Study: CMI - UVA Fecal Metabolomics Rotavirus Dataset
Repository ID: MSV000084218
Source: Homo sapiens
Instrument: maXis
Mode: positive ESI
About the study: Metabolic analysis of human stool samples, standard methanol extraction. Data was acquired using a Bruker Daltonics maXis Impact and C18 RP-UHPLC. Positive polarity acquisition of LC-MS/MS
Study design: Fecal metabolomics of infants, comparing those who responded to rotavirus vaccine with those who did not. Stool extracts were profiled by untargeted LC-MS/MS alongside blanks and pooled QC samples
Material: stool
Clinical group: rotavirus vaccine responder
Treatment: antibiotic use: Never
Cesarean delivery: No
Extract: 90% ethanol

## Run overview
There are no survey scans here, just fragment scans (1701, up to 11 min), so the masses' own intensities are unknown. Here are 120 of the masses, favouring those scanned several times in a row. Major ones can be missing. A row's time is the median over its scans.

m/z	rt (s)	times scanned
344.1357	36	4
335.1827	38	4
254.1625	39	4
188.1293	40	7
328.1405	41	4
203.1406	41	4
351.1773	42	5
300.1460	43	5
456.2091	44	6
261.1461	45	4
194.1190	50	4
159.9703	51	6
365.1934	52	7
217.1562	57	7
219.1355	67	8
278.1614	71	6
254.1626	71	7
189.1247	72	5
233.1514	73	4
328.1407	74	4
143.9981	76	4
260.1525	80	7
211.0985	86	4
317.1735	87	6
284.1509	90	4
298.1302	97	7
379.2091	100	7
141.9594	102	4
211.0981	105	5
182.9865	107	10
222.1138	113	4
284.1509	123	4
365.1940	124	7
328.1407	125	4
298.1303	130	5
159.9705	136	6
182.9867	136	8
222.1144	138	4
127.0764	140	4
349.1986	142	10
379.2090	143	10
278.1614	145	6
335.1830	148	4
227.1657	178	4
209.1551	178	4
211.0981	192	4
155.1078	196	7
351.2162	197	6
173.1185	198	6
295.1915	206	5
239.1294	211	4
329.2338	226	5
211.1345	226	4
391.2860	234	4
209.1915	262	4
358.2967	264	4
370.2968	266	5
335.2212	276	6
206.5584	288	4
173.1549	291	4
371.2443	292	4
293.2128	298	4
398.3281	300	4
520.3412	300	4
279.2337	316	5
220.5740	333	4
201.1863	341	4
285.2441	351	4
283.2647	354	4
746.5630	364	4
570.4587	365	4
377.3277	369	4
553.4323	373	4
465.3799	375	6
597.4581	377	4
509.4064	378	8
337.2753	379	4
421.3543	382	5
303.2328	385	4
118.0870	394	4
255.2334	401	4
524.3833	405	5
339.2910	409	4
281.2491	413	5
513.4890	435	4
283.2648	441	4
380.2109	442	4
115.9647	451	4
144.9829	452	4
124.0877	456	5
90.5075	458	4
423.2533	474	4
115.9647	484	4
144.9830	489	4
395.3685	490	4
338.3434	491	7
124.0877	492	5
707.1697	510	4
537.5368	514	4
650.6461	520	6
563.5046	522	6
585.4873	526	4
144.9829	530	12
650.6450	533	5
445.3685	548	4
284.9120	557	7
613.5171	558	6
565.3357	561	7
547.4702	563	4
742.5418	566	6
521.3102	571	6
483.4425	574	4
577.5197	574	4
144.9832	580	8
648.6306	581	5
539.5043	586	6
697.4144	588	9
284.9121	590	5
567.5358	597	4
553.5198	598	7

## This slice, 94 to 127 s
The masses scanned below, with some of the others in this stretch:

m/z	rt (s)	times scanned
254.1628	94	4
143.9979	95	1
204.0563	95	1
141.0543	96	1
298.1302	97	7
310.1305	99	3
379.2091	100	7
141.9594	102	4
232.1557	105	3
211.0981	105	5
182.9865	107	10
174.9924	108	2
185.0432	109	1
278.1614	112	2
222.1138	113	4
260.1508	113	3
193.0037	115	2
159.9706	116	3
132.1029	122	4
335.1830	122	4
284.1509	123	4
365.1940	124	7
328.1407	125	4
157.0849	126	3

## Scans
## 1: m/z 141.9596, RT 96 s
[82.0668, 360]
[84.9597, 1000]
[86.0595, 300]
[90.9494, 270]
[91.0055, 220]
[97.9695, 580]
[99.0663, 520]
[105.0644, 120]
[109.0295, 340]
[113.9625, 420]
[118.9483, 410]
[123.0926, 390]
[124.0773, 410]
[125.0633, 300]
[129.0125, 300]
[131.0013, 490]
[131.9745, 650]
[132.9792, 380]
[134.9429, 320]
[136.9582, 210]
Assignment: Best ion formula, uncertain: C4NO3S+. This ion alone may not settle the call.

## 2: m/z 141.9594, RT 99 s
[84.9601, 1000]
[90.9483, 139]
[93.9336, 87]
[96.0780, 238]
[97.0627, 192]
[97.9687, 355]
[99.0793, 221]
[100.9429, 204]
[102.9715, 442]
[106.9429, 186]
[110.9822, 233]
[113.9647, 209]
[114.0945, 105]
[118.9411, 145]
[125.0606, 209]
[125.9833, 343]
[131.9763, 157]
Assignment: Reads as inorganic or metal-containing ion. Estimated probability 0.65.

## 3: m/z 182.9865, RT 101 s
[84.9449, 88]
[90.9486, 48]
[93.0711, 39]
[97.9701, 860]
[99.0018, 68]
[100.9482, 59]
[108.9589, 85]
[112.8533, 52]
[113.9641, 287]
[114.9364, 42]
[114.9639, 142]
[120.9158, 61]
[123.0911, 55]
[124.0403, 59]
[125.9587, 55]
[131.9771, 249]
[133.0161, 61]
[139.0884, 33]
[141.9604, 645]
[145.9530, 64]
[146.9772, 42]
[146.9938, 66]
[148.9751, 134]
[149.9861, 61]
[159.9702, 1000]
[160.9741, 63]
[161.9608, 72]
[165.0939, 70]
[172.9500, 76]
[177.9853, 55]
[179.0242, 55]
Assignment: Reads as inorganic or metal-containing ion. Estimated probability 0.80.

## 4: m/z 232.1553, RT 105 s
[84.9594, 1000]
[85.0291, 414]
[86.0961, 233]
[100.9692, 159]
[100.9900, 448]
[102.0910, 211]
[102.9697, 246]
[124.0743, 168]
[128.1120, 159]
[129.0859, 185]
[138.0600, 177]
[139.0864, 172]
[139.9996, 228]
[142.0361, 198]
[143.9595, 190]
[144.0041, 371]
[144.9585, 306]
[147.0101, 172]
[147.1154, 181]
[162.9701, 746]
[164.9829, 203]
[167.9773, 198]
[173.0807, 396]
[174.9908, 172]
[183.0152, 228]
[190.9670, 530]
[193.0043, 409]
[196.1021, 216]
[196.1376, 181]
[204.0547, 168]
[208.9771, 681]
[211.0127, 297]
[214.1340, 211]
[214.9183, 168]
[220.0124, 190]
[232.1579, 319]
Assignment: Best ion formula, uncertain: C11H22NO4+. Some main peaks are unassigned, so the spectrum may be mixed.

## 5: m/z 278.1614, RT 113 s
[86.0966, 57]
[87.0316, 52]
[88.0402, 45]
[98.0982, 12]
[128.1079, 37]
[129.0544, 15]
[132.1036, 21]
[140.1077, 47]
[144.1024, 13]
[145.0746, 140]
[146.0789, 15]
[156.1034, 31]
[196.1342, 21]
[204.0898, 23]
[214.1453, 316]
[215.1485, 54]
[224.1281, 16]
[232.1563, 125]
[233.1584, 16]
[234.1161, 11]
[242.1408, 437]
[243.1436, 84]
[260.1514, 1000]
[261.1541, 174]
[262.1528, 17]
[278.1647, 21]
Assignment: C12H24NO6+; most likely C12H23NO6 as [M+H]+. No structure assigned. Estimated probability 0.99.
Annotated peaks: 86.0966: C5H12N+; 88.0402: C3H6NO2+; 140.1077: C8H14NO+; 214.1453: C11H20NO3+ (loss of CH2O2 + H2O); 232.1563: C11H22NO4+ (loss of CH2O2); 242.1408: C12H20NO4+ (loss of 2 H2O); 260.1514: C12H22NO5+ (loss of H2O); 278.1647: C12H24NO6+ (precursor)

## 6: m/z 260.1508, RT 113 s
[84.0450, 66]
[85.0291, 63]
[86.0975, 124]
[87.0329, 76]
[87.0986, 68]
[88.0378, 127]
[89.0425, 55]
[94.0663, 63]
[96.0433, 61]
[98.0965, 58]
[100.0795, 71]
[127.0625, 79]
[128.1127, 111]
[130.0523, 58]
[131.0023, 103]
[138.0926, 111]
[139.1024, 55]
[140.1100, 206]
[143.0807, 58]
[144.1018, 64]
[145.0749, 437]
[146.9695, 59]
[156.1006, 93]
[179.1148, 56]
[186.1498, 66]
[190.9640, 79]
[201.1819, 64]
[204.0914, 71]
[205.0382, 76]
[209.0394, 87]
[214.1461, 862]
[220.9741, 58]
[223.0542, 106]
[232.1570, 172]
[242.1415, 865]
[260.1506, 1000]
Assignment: Comes out with scan 5, and the two masses fit one molecule, C12H23NO6, as [M+H]+ there and [M+H-H2O]+ here. So this ion is probably C12H22NO5+.

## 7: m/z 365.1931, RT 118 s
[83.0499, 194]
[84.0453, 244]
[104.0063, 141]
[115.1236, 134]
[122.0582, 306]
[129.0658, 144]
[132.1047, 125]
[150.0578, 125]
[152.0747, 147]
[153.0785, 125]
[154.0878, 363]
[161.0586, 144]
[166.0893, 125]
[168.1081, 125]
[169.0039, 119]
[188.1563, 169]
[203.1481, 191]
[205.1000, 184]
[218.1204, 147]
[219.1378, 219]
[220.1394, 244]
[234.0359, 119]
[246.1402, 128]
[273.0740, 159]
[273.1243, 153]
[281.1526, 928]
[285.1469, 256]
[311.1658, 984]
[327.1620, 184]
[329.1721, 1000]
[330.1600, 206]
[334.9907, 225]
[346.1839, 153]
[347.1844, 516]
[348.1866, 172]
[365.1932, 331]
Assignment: Neutral losses: 2 H2O to 329.1721. Small ions: 154.0878 C8H12NO2+, 115.1236 C6H15N2+, 84.0453 C4H6NO+, 83.0499 C5H7O+.

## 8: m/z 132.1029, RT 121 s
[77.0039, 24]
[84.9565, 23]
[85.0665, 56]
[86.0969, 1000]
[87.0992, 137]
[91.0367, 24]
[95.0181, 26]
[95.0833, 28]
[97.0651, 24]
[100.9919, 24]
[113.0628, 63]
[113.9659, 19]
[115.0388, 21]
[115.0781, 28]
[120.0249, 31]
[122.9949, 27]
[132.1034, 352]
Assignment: Tentatively Leucine, CC(C)CC(N)C(=O)O or a related isomer (C6H13NO2, [M+H]+). Estimated probability 0.57. Likely class: Carboxylic acids and derivatives. A better scan would help confirm this.
Annotated peaks: 86.0969: C5H12N+ (loss of CH2O2); 132.1034: C6H14NO2+ (precursor)

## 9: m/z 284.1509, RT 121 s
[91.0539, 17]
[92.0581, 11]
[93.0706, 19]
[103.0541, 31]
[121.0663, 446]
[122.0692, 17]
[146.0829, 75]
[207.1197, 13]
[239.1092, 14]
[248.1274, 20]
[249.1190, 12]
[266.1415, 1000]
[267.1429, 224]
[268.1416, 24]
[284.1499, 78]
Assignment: C14H22NO5+; most likely C14H21NO5 as [M+H]+. No structure assigned. Estimated probability 0.91.
Annotated peaks: 121.0663: C8H9O+; 146.0829: C6H12NO3+; 266.1415: C14H20NO4+ (loss of H2O); 284.1499: C14H22NO5+ (precursor)

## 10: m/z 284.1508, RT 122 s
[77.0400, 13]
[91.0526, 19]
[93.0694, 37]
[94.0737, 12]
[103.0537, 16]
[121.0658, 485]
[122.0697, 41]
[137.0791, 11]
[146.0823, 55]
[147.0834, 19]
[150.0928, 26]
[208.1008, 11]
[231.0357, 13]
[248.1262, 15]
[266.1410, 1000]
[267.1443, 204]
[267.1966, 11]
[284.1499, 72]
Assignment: C14H22NO5+; most likely C14H21NO5 as [M+H]+. No structure assigned. Estimated probability 0.91.
Annotated peaks: 121.0658: C8H9O+; 146.0823: C6H12NO3+; 266.1410: C14H20NO4+ (loss of H2O); 284.1499: C14H22NO5+ (precursor)

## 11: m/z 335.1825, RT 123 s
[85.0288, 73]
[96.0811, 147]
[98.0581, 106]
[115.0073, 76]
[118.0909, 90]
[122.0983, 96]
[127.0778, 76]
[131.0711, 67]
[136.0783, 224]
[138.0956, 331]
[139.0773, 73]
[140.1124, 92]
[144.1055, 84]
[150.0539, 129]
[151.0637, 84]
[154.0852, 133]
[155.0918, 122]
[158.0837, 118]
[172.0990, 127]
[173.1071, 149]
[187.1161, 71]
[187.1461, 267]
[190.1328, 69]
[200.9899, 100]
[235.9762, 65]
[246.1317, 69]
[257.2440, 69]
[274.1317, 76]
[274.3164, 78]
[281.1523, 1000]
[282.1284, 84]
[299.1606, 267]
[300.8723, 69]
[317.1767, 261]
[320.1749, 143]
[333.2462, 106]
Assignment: Neutral losses: 2 H2O to 299.1606. Small ions: 131.0711 C6H11O3+, 96.0811 C6H10N+, 85.0288 C4H5O2+.

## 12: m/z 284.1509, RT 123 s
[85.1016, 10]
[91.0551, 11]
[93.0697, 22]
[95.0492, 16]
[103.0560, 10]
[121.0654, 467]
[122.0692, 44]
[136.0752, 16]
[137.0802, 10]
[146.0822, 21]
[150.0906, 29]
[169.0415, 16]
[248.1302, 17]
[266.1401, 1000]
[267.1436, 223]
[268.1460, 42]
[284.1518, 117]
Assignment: C14H22NO5+; most likely C14H21NO5 as [M+H]+. No structure assigned. Estimated probability 0.91.
Annotated peaks: 121.0654: C8H9O+; 266.1401: C14H20NO4+ (loss of H2O); 284.1518: C14H22NO5+ (precursor)

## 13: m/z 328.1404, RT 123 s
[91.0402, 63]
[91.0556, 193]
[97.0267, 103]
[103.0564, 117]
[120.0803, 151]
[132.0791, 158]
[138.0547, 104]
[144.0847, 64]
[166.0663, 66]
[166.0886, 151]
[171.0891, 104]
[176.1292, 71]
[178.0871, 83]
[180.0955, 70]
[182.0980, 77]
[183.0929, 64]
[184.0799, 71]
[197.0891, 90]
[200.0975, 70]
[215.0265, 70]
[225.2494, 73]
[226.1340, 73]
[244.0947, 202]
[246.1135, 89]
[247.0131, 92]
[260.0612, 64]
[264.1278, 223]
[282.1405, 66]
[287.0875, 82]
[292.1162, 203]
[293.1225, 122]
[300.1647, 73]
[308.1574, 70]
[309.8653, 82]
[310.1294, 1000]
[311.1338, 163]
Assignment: C15H22NO7+; most likely C15H21NO7 as [M+H]+. No structure assigned. Estimated probability 0.85.
Possible structures for C15H21NO7 [M+H]+ (probability): O=CC(NC(Cc1ccccc1)C(=O)O)C(O)C(O)C(O)CO (0.20); NC(Cc1ccccc1)C(=O)OC(C=O)C(O)C(O)C(O)CO (0.04); not listed (0.76)
Annotated peaks: 91.0402: C3H7O3+; 91.0556: C7H7+; 166.0663: C12H8N+; 176.1292: C8H18NO3+; 178.0871: C10H12NO2+; 182.0980: C13H12N+; 244.0947: C11H16O6+•; 246.1135: C14H16NO3+; 310.1294: C15H20NO6+ (loss of H2O)

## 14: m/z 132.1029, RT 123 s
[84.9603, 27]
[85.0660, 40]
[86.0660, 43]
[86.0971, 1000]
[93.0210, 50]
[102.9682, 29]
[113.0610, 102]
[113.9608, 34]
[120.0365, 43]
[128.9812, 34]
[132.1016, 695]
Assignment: C6H14NO2+; most likely C6H13NO2 as [M+H]+. No structure assigned. Estimated probability 0.98. Likely class: Carboxylic acids and derivatives.
Possible structures for C6H13NO2 [M+H]+ (probability): Isoleucine, CCC(C)C(N)C(=O)O (0.29); Leucine, CC(C)CC(N)C(=O)O (0.05); not listed (0.66)
Annotated peaks: 85.0660: C5H9O+ (loss of CH5NO); 86.0971: C5H12N+ (loss of CH2O2); 132.1016: C6H14NO2+ (precursor)

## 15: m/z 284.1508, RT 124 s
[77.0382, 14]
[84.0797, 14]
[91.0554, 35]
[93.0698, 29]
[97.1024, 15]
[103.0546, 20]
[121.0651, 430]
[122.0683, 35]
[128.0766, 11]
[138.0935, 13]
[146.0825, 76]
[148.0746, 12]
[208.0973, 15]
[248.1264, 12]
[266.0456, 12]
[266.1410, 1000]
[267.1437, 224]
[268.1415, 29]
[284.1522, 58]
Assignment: C14H22NO5+; most likely C14H21NO5 as [M+H]+. No structure assigned. Estimated probability 0.91.
Annotated peaks: 121.0651: C8H9O+; 146.0825: C6H12NO3+; 266.1410: C14H20NO4+ (loss of H2O); 284.1522: C14H22NO5+ (precursor)

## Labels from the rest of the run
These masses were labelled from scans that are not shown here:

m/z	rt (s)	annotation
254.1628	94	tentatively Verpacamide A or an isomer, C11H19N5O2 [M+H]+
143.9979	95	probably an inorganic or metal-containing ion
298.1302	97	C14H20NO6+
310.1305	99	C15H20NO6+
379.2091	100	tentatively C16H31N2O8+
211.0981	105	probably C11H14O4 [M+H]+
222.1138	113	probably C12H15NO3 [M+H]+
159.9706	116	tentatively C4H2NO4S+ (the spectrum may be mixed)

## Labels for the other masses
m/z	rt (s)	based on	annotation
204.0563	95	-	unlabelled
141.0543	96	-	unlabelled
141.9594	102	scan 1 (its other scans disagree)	tentatively C4NO3S+
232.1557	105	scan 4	tentatively C11H22NO4+ (the spectrum may be mixed)
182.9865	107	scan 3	probably an inorganic or metal-containing ion
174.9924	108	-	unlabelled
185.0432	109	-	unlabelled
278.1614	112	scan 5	probably C12H23NO6 [M+H]+
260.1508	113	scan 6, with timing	probably [M+H-H2O]+ of the molecule that gives 278.1614 (C12H23NO6)
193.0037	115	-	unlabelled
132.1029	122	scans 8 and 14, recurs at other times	tentatively Leucine or an isomer, C6H13NO2 [M+H]+ (perhaps background, or a peak's tail)
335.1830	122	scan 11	unlabelled
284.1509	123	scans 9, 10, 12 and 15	probably C14H21NO5 [M+H]+
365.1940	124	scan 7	unlabelled
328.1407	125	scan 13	probably C15H21NO7 [M+H]+
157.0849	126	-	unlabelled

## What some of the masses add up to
- At 112 s, 2 masses probably come from one molecule, C12H23NO6: 278.1614 [M+H]+ and 260.1508 [M+H-H2O]+.